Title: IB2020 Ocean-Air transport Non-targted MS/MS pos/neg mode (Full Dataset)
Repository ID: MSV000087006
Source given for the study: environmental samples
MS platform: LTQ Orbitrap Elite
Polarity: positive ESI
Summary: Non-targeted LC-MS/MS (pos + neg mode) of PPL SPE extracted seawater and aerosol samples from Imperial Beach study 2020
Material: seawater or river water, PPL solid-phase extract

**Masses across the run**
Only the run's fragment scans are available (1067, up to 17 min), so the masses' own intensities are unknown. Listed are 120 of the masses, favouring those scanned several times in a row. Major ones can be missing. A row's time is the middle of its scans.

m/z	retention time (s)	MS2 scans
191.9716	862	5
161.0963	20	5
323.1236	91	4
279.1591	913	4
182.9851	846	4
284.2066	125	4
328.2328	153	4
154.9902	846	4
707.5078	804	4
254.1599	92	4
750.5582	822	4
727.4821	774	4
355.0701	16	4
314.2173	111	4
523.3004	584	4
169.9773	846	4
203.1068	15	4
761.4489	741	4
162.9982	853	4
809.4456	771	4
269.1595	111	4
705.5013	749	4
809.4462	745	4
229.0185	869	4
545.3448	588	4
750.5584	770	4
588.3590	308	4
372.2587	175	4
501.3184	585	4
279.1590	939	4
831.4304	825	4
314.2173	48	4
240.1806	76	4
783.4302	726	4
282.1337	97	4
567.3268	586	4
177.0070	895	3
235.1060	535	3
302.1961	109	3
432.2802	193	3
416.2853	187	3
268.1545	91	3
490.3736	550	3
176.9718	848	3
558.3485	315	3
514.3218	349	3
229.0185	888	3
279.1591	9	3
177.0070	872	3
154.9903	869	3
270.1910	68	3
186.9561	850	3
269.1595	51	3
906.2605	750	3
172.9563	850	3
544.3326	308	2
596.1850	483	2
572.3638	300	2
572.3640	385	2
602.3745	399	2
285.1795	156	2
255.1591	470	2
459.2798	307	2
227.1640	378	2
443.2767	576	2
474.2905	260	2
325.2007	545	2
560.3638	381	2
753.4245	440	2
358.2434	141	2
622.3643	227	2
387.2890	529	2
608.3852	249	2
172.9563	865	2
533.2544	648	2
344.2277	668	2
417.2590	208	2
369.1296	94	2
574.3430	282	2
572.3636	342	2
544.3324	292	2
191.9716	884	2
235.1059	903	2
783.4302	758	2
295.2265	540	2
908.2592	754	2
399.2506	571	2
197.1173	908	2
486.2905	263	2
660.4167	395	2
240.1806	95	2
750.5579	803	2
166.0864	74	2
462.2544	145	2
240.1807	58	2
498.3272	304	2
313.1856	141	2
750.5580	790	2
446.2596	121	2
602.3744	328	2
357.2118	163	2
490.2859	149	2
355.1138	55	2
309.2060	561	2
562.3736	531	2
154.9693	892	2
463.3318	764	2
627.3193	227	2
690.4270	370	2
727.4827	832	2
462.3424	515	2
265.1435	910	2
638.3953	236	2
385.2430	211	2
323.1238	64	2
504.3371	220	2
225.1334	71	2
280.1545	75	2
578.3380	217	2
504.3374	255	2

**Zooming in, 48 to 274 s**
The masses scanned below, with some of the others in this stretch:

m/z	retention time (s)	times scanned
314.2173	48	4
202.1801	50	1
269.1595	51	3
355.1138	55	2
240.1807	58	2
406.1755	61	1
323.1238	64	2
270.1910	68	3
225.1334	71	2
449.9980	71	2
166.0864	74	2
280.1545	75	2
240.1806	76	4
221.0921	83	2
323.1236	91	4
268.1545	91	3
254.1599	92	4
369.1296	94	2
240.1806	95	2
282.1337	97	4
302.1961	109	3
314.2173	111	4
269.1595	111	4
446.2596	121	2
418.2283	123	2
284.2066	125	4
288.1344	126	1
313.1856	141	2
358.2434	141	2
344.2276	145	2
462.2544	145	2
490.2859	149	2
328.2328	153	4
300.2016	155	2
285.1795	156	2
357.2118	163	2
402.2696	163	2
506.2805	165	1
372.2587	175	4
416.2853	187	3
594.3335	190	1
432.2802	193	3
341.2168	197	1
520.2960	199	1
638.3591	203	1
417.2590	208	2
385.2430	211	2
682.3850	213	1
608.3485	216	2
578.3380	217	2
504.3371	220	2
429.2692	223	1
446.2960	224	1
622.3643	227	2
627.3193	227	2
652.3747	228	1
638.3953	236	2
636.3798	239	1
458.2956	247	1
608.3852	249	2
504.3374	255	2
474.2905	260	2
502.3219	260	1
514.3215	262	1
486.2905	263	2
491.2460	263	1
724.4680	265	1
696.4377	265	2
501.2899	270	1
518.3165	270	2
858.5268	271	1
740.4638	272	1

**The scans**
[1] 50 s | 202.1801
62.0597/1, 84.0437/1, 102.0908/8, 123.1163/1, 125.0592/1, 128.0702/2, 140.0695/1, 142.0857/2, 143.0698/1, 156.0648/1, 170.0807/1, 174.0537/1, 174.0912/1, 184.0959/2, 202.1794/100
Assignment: By mass alone: 102.0908 C5H12NO+, 62.0597 C2H8NO+.

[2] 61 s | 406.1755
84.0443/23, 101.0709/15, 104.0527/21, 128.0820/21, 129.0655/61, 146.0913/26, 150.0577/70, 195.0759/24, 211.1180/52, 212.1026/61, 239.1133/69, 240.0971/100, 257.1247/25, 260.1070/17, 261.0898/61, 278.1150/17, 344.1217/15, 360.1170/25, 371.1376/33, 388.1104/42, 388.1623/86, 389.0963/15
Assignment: The ion is C15H28N5O6S+. Class: Polypeptides.
Peak assignments: m/z 84.0443 C4H6NO+ | m/z 101.0709 C4H9N2O+ | m/z 104.0527 C4H10NS+ | m/z 128.0820 C5H10N3O+ | m/z 129.0655 C5H9N2O2+ | m/z 146.0913 C5H12N3O2+ | m/z 150.0577 C5H12NO2S+ | m/z 195.0759 C9H11N2O3+ | m/z 211.1180 C9H15N4O2+ | m/z 212.1026 C9H14N3O3+ | m/z 239.1133 C10H15N4O3+ | m/z 240.0971 C10H14N3O4+ | m/z 257.1247 C12H19NO5+• | m/z 261.0898 C10H17N2O4S+ | m/z 278.1150 C10H20N3O4S+ | m/z 371.1376 C15H23N4O5S+ (H2O + NH3 lost) | m/z 388.1623 C15H26N5O5S+ (H2O lost)

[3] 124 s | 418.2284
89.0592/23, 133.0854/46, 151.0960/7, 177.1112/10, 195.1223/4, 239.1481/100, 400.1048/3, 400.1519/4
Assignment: C16H36NO11+; most likely C16H32O11 as [M+NH4]+. No structure assigned.
Chance of each structure for C16H32O11 [M+NH4]+: 0.20 OCCOCCOCCOCCOCCOC1OC(CO)C(O)C(O)C1O (in silico) | 0.80 not listed
Peak assignments: m/z 89.0592 C4H9O2+ | m/z 151.0960 C6H15O4+ | m/z 177.1112 C8H17O4+ | m/z 195.1223 C8H19O5+ | m/z 239.1481 C10H23O6+

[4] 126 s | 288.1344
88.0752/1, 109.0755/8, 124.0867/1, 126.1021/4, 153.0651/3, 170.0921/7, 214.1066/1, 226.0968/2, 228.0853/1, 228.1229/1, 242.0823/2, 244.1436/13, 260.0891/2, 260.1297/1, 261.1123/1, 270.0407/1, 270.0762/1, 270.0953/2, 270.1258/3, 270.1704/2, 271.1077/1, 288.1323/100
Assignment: Losses from the precursor: CO2 to 244.1436. By mass alone: 153.0651 C7H9N2O2+, 126.1021 C6H12N3+, 124.0867 C6H10N3+, 109.0755 C6H9N2+, 88.0752 C4H10NO+.

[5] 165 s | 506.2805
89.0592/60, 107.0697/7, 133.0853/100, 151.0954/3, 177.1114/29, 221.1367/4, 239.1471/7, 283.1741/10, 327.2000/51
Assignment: C20H44NO13+; most likely C20H40O13 as [M+NH4]+. No structure assigned. Class: Organooxygen compounds.
Chance of each structure for C20H40O13 [M+NH4]+: 0.20 OCCOCCOCCOCCOCCOCCOCCOC1OC(CO)C(O)C(O)C1O (in silico) | 0.80 not listed
Peak assignments: m/z 89.0592 C4H9O2+ | m/z 107.0697 C4H11O3+ | m/z 177.1114 C8H17O4+ | m/z 239.1471 C10H23O6+ | m/z 283.1741 C12H27O7+ | m/z 327.2000 C14H31O8+

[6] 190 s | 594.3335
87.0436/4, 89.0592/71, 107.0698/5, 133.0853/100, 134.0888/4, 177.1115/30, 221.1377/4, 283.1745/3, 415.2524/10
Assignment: C24H52NO15+; most likely C24H48O15 as [M+NH4]+. No structure assigned.
Chance of each structure for C24H48O15 [M+NH4]+: 0.21 OCCOCCOCCOCCOCCOCCOCCOCCOCCOC1OC(CO)C(O)C(O)C1O (in silico) | 0.79 not listed
Peak assignments: m/z 89.0592 C4H9O2+ | m/z 107.0698 C4H11O3+ | m/z 177.1115 C8H17O4+ | m/z 221.1377 C10H21O5+ | m/z 415.2524 C18H39O10+

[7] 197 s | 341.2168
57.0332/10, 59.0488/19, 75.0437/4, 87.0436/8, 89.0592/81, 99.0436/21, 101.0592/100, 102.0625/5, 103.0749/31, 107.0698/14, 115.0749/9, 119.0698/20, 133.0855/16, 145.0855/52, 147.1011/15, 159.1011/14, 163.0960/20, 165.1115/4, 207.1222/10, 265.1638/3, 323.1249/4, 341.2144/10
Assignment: C15H33O8+; most likely C15H32O8 as [M+H]+. No structure assigned.
Peak assignments: m/z 57.0332 C3H5O+ | m/z 59.0488 C3H7O+ | m/z 87.0436 C4H7O2+ | m/z 89.0592 C4H9O2+ | m/z 99.0436 C5H7O2+ | m/z 101.0592 C5H9O2+ | m/z 103.0749 C5H11O2+ | m/z 107.0698 C4H11O3+ | m/z 115.0749 C6H11O2+ | m/z 119.0698 C5H11O3+ | m/z 145.0855 C7H13O3+ | m/z 147.1011 C7H15O3+ | m/z 159.1011 C8H15O3+ | m/z 163.0960 C7H15O4+ | m/z 165.1115 C7H17O4+ | m/z 207.1222 C9H19O5+ | m/z 341.2144 C15H33O8+ precursor

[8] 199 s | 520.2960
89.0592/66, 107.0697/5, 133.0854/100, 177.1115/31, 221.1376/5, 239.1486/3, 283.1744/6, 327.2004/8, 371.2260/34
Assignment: C21H46NO13+; most likely C21H42O13 as [M+NH4]+. No structure assigned.
Chance of each structure for C21H42O13 [M+NH4]+: 0.10 OCCOCCOCCOCCOCCOCCOCCOCCOC1OCC(O)C(O)C1O (in silico) | 0.05 OCCOCCOCCOCCOCCOCCOCCOCCOC1OC(CO)C(O)C1O (in silico) | 0.85 not listed
Peak assignments: m/z 89.0592 C4H9O2+ | m/z 107.0697 C4H11O3+ | m/z 177.1115 C8H17O4+ | m/z 221.1376 C10H21O5+ | m/z 283.1744 C12H27O7+ | m/z 327.2004 C14H31O8+ | m/z 371.2260 C16H35O9+

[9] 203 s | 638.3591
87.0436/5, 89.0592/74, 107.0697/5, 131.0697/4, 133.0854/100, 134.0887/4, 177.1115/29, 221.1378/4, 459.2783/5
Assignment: C26H56NO16+; most likely C26H52O16 as [M+NH4]+. No structure assigned. Class: Organooxygen compounds.
Chance of each structure for C26H52O16 [M+NH4]+: 0.18 OCCOCCOCCOCCOCCOCCOCCOCCOCCOCCOC1OC(CO)C(O)C(O)C1O (in silico) | 0.04 OCCOCCOCCOCCOCCOCCOCCOCCOCCOCCOCC1OC(O)C(O)C(O)C1O | 0.78 not listed
Peak assignments: m/z 87.0436 C4H7O2+ | m/z 89.0592 C4H9O2+ | m/z 107.0697 C4H11O3+ | m/z 131.0697 C6H11O3+ | m/z 177.1115 C8H17O4+ | m/z 221.1378 C10H21O5+ | m/z 459.2783 C20H43O11+

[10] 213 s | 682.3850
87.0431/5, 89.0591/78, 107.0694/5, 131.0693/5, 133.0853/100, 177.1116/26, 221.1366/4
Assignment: C28H60NO17+; most likely C28H56O17 as [M+NH4]+. No structure assigned.
Chance of each structure for C28H56O17 [M+NH4]+: 0.16 OCCOCCOCCOCCOCCOCCOCCOCCOCCOCCOCCOC1OC(CO)C(O)C(O)C1O (in silico) | 0.84 not listed
Peak assignments: m/z 87.0431 C4H7O2+ | m/z 89.0591 C4H9O2+ | m/z 107.0694 C4H11O3+ | m/z 131.0693 C6H11O3+ | m/z 177.1116 C8H17O4+ | m/z 221.1366 C10H21O5+

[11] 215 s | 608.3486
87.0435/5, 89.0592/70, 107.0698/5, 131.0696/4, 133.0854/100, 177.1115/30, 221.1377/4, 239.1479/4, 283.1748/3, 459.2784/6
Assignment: C25H54NO15+; most likely C25H50O15 as [M+NH4]+. No structure assigned.
Chance of each structure for C25H50O15 [M+NH4]+: 0.13 OCCOCCOCCOCCOCCOCCOCCOCCOCCOCCOC1OCC(O)C(O)C1O (in silico) | 0.06 OCCOCCOCCOCCOCCOCCOCCOCCOCCOCCOC1OC(CO)C(O)C1O (in silico) | 0.04 O=C(O)OCCOCCOCCOCCOCCOCCOCCOCCOCCOCCOCCOCCO | 0.77 not listed
Peak assignments: m/z 87.0435 C4H7O2+ | m/z 89.0592 C4H9O2+ | m/z 107.0698 C4H11O3+ | m/z 177.1115 C8H17O4+ | m/z 221.1377 C10H21O5+ | m/z 459.2784 C20H43O11+

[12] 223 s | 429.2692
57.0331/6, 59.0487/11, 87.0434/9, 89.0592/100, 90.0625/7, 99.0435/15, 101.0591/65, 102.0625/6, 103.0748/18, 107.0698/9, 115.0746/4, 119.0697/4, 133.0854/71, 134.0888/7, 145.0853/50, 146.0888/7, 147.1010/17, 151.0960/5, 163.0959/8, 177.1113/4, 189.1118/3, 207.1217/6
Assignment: C19H41O10+; most likely C19H40O10 as [M+H]+. No structure assigned.
Chance of each structure for C19H40O10 [M+H]+: 0.11 nonaethylene glycol monomethyl ether, COCCOCCOCCOCCOCCOCCOCCOCCOCCO | 0.89 not listed
Peak assignments: m/z 57.0331 C3H5O+ | m/z 59.0487 C3H7O+ | m/z 87.0434 C4H7O2+ | m/z 89.0592 C4H9O2+ | m/z 99.0435 C5H7O2+ | m/z 101.0591 C5H9O2+ | m/z 103.0748 C5H11O2+ | m/z 107.0698 C4H11O3+ | m/z 115.0746 C6H11O2+ | m/z 145.0853 C7H13O3+ | m/z 147.1010 C7H15O3+ | m/z 151.0960 C6H15O4+ | m/z 163.0959 C7H15O4+ | m/z 177.1113 C8H17O4+ | m/z 207.1217 C9H19O5+

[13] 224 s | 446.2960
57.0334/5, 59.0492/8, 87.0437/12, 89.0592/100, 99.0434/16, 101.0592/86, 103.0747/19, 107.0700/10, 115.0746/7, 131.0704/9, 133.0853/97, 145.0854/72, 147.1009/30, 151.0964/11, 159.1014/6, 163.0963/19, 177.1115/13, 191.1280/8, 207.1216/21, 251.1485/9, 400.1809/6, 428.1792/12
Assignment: Appears at about the same time as scan 12, and together they fit one molecule, C19H40O10, as [M+H]+ there and [M+NH4]+ here. So this ion is probably C19H44NO10+.
Chance of each structure for C19H40O10 [M+NH4]+: 0.24 nonaethylene glycol monomethyl ether, COCCOCCOCCOCCOCCOCCOCCOCCOCCO | 0.06 CC(O)COCCOCCOCCOCCOCCOCCOCCOCCO | 0.70 not listed
Peak assignments: m/z 57.0334 C3H5O+ | m/z 59.0492 C3H7O+ | m/z 87.0437 C4H7O2+ | m/z 89.0592 C4H9O2+ | m/z 99.0434 C5H7O2+ | m/z 101.0592 C5H9O2+ | m/z 103.0747 C5H11O2+ | m/z 107.0700 C4H11O3+ | m/z 115.0746 C6H11O2+ | m/z 131.0704 C6H11O3+ | m/z 145.0854 C7H13O3+ | m/z 147.1009 C7H15O3+ | m/z 151.0964 C6H15O4+ | m/z 159.1014 C8H15O3+ | m/z 163.0963 C7H15O4+ | m/z 177.1115 C8H17O4+ | m/z 207.1216 C9H19O5+

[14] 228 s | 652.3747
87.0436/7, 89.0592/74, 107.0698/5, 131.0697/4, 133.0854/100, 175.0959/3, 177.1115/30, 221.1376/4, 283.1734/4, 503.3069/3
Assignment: C27H58NO16+; most likely C27H54O16 as [M+NH4]+. No structure assigned.
Chance of each structure for C27H54O16 [M+NH4]+: 0.13 OCCOCCOCCOCCOCCOCCOCCOCCOCCOCCOCCOC1OCC(O)C(O)C1O (in silico) | 0.03 OCCOCCOCCOCCOCCOCCOCCOCCOCCOCCOCCOC1OC(CO)C(O)C1O (in silico) | 0.03 COC(=O)C(O)C(O)COCCOCCOCCOCCOCCOCCOCCOCCOCCOCCOCCO (in silico) | 0.81 not listed
Peak assignments: m/z 87.0436 C4H7O2+ | m/z 89.0592 C4H9O2+ | m/z 107.0698 C4H11O3+ | m/z 177.1115 C8H17O4+

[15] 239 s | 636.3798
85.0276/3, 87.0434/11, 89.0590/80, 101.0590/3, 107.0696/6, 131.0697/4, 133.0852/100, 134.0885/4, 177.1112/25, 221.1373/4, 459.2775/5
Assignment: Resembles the [M+NH4]+ spectrum of HO-PEG13-OH (OCCOCCOCCOCCOCCOCCOCCOCCOCCOCCOCCOCCOCCO, m/z 608.3852); the precursor differs by +CO. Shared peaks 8, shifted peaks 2. So [M+NH4]+ of C27H54O15. The scaffold is a hypothesis.
Peak assignments: m/z 87.0434 C4H7O2+ | m/z 89.0590 C4H9O2+ | m/z 101.0590 C5H9O2+ | m/z 177.1112 C8H17O4+ | m/z 221.1373 C10H21O5+

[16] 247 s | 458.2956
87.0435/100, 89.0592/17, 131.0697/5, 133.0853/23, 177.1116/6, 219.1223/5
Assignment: C20H44NO10+; most likely C20H40O10 as [M+NH4]+. No structure assigned.
Chance of each structure: 0.10 CCOCCOCCOCCOCCOCCOCCOCCOCCOC(C)=O as [M+NH4]+ | 0.04 NCCOCCOCCOCCOCCOCCOCCOCCOCCOCCO as [M+H]+ | 0.86 not listed
Peak assignments: m/z 87.0435 C4H7O2+ | m/z 89.0592 C4H9O2+ | m/z 131.0697 C6H11O3+ | m/z 177.1116 C8H17O4+ | m/z 219.1223 C10H19O5+

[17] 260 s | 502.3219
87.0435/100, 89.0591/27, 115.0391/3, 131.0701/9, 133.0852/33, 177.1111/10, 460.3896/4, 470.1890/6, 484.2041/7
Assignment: C22H48NO11+; most likely C22H44O11 as [M+NH4]+. No structure assigned.
Chance of each structure: 0.42 CCOCCOCCOCCOCCOCCOCCOCCOCCOCCOC(C)=O as [M+NH4]+ | 0.20 NCCOCCOCCOCCOCCOCCOCCOCCOCCOCCOCCO as [M+H]+ | 0.04 CC(C)(C)OC(=O)COCCOCCOCCOCCOCCOCCOCCOCCO as [M+NH4]+ | 0.04 C=COCCOCCOCCOCCOCCOCCOCCOCCOCCOCCO as [M+NH4]+ | 0.30 not listed
Peak assignments: m/z 87.0435 C4H7O2+ | m/z 89.0591 C4H9O2+ | m/z 131.0701 C6H11O3+ | m/z 177.1111 C8H17O4+

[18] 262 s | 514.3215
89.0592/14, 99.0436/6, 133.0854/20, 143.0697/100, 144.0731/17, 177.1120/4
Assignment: C23H48NO11+; most likely C23H44O11 as [M+NH4]+. No structure assigned.
Chance of each structure for C23H44O11 [M+NH4]+: 0.12 C=CC(=O)OCCOCCOCCOCCOCCOCCOCCOCCOCCOCC | 0.88 not listed
Peak assignments: m/z 89.0592 C4H9O2+ | m/z 99.0436 C5H7O2+ | m/z 143.0697 C7H11O3+ | m/z 177.1120 C8H17O4+

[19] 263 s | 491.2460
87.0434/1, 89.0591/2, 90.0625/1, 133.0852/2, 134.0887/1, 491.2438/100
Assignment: C21H40NaO11+; most likely C21H40O11 as [M+Na]+. No structure assigned. This ion alone may not settle the call.
Peak assignments: m/z 87.0434 C4H7O2+ | m/z 89.0591 C4H9O2+ | m/z 491.2438 C21H40NaO11+ precursor

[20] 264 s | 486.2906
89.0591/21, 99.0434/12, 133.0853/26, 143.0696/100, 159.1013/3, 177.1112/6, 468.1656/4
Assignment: Comes out with scan 19, and together they fit one molecule, C21H40O11, as [M+Na]+ there and [M+NH4]+ here. So this ion is probably C21H44NO11+.
Chance of each structure for C21H40O11 [M+NH4]+: 0.15 CC(=O)CCC(=O)OCCOCCOCCOCCOCCOCCOCCOCCO (in silico) | 0.03 C=CC(=O)OCCOCCOCCOCCOCCOCCOCCOCCOCCO | 0.82 not listed
Peak assignments: m/z 89.0591 C4H9O2+ | m/z 99.0434 C5H7O2+ | m/z 143.0696 C7H11O3+ | m/z 177.1112 C8H17O4+

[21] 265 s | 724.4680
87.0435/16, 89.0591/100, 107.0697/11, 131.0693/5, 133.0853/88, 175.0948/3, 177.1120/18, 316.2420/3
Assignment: Best ion formula, uncertain: C32H70NO16+.
Chance of each structure for C32H66O16 [M+NH4]+: 0.11 OCCOCCOCCOCCOCCOCCOCCOCCCCOCCOCCOCCOCCOCCOCCOCCO (in silico) | 0.04 CCOCCOCCOCCOCCOCCOCCOCCOCCOCCOCCOCCOCCOCCOCCOCCO | 0.85 not listed
Peak assignments: m/z 87.0435 C4H7O2+ | m/z 89.0591 C4H9O2+ | m/z 107.0697 C4H11O3+ | m/z 131.0693 C6H11O3+ | m/z 177.1120 C8H17O4+

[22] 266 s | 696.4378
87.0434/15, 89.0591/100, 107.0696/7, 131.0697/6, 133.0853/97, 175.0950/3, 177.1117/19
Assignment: Likely HO-PEG15-OH, OCCOCCOCCOCCOCCOCCOCCOCCOCCOCCOCCOCCOCCOCCOCCO (C30H62O16, [M+NH4]+).
Chance of each structure for C30H62O16 [M+NH4]+: 0.89 HO-PEG15-OH, OCCOCCOCCOCCOCCOCCOCCOCCOCCOCCOCCOCCOCCOCCOCCO | 0.11 not listed
Peak assignments: m/z 87.0434 C4H7O2+ | m/z 89.0591 C4H9O2+ (*CCOCCO) | m/z 107.0696 C4H11O3+ (*OCCOCCO) | m/z 131.0697 C6H11O3+ | m/z 177.1117 C8H17O4+ (*CCOCCOCCOCCO)

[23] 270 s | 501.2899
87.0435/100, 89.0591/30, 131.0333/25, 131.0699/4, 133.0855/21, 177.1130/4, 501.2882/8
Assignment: Best ion formula, uncertain: C22H45O12+.
Chance of each structure for C22H44O12 [M+H]+: 0.13 COC(=O)CCOCCOCCOCCOCCOCCOCCOCCOCCOCCO | 0.87 not listed
Peak assignments: m/z 87.0435 C4H7O2+ | m/z 89.0591 C4H9O2+ | m/z 131.0333 C5H7O4+ | m/z 131.0699 C6H11O3+ | m/z 501.2882 C22H45O12+ precursor

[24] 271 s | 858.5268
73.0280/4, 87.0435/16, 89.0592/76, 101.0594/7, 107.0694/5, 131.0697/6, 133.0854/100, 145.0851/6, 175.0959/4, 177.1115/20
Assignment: Best ion formula, uncertain: C37H80NO20+.
Peak assignments: m/z 73.0280 C3H5O2+ | m/z 87.0435 C4H7O2+ | m/z 89.0592 C4H9O2+ | m/z 101.0594 C5H9O2+ | m/z 107.0694 C4H11O3+ | m/z 131.0697 C6H11O3+ | m/z 145.0851 C7H13O3+ | m/z 177.1115 C8H17O4+

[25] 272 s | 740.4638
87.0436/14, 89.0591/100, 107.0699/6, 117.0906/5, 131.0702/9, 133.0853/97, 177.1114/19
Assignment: Likely HO-PEG16-OH, OCCOCCOCCOCCOCCOCCOCCOCCOCCOCCOCCOCCOCCOCCOCCOCCO (C32H66O17, [M+NH4]+).
Chance of each structure for C32H66O17 [M+NH4]+: 0.83 HO-PEG16-OH, OCCOCCOCCOCCOCCOCCOCCOCCOCCOCCOCCOCCOCCOCCOCCOCCO | 0.17 not listed
Peak assignments: m/z 87.0436 C4H7O2+ | m/z 89.0591 C4H9O2+ (*CCOCCO) | m/z 107.0699 C4H11O3+ (*OCCOCCO) | m/z 117.0906 C6H13O2+ | m/z 131.0702 C6H11O3+ | m/z 177.1114 C8H17O4+ (*CCOCCOCCOCCO)

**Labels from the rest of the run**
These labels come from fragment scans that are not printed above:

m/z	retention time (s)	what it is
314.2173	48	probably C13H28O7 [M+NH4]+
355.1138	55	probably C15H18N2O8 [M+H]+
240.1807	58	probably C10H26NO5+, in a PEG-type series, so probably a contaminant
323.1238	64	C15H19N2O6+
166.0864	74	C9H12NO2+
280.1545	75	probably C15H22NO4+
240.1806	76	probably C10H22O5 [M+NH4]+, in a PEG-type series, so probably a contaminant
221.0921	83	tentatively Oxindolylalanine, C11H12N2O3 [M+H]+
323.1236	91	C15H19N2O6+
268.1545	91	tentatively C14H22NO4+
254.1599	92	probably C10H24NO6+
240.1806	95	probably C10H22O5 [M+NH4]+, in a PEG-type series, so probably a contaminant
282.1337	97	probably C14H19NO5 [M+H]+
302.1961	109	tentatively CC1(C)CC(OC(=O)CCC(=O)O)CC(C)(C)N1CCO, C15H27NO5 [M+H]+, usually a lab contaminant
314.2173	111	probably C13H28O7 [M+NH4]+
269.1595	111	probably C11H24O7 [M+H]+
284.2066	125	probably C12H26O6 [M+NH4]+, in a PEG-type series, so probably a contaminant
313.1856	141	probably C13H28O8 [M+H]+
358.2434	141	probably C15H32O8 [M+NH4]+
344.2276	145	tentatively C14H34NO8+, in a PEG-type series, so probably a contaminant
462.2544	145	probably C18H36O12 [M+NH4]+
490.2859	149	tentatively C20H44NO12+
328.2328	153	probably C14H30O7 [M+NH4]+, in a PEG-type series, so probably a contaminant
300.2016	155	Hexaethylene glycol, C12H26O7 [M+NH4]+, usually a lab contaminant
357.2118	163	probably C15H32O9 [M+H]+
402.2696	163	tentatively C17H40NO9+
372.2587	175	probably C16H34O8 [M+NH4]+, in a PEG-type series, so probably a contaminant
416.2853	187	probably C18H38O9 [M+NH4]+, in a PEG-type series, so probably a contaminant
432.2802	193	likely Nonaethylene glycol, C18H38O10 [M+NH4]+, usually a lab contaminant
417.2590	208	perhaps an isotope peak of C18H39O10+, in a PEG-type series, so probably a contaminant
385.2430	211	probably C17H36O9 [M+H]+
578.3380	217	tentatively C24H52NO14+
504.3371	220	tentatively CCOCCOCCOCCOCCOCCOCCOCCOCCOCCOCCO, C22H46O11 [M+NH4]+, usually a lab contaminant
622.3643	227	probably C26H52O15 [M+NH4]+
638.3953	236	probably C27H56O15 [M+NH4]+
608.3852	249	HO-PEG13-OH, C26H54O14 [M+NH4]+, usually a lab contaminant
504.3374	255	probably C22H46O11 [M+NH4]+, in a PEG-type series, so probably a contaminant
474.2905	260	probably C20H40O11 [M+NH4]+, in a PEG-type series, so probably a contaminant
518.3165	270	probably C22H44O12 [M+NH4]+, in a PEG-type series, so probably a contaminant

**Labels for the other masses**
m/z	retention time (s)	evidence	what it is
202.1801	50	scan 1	unknown
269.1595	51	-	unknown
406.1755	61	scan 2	C15H28N5O6S+
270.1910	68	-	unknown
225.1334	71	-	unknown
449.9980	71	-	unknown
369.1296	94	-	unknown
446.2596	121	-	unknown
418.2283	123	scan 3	probably C16H32O11 [M+NH4]+
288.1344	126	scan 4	unknown
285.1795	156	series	probably an ethoxylated polymer, one of a series with steps of C2H4O
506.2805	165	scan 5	probably C20H40O13 [M+NH4]+
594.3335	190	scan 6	probably C24H48O15 [M+NH4]+
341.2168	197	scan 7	probably C15H32O8 [M+H]+
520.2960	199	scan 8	probably C21H42O13 [M+NH4]+
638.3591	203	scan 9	probably C26H52O16 [M+NH4]+
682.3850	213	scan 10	probably C28H56O17 [M+NH4]+
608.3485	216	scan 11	probably C25H50O15 [M+NH4]+
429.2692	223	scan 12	probably C19H40O10 [M+H]+
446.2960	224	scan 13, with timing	probably [M+NH4]+ of the molecule that gives 429.2692 (C19H40O10)
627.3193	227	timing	probably [M+Na]+ of the molecule that gives 622.3643 (C26H52O15)
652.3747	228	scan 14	probably C27H54O16 [M+NH4]+
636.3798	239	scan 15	probably C27H54O15 [M+NH4]+
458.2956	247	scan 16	probably C20H40O10 [M+NH4]+
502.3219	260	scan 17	probably C22H44O11 [M+NH4]+
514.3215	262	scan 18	probably C23H44O11 [M+NH4]+
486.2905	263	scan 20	probably C21H40O11 [M+NH4]+
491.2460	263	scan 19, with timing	probably [M+Na]+ of the molecule that gives 486.2905 (C21H40O11)
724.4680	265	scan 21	tentatively C32H70NO16+
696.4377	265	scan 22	likely HO-PEG15-OH, C30H62O16 [M+NH4]+, usually a lab contaminant
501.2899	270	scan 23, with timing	probably [M+H]+ of the molecule that gives 518.3165 (C22H44O12), in a PEG-type series, so probably a contaminant
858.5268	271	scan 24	tentatively C37H80NO20+
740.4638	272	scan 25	likely HO-PEG16-OH, C32H66O17 [M+NH4]+, usually a lab contaminant

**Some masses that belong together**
- At 223 s, 2 masses probably come from one molecule, C19H40O10: 429.2692 [M+H]+ and 446.2960 [M+NH4]+.
- At 227 s, 2 masses probably come from one molecule, C26H52O15: 622.3643 [M+NH4]+ and 627.3193 [M+Na]+.
- At 263 s, 2 masses probably come from one molecule, C21H40O11: 486.2905 [M+NH4]+ and 491.2460 [M+Na]+.
- At 270 s, 2 masses probably come from one molecule, C22H44O12, in a PEG-type series, so probably a contaminant: 518.3165 [M+NH4]+ and 501.2899 [M+H]+.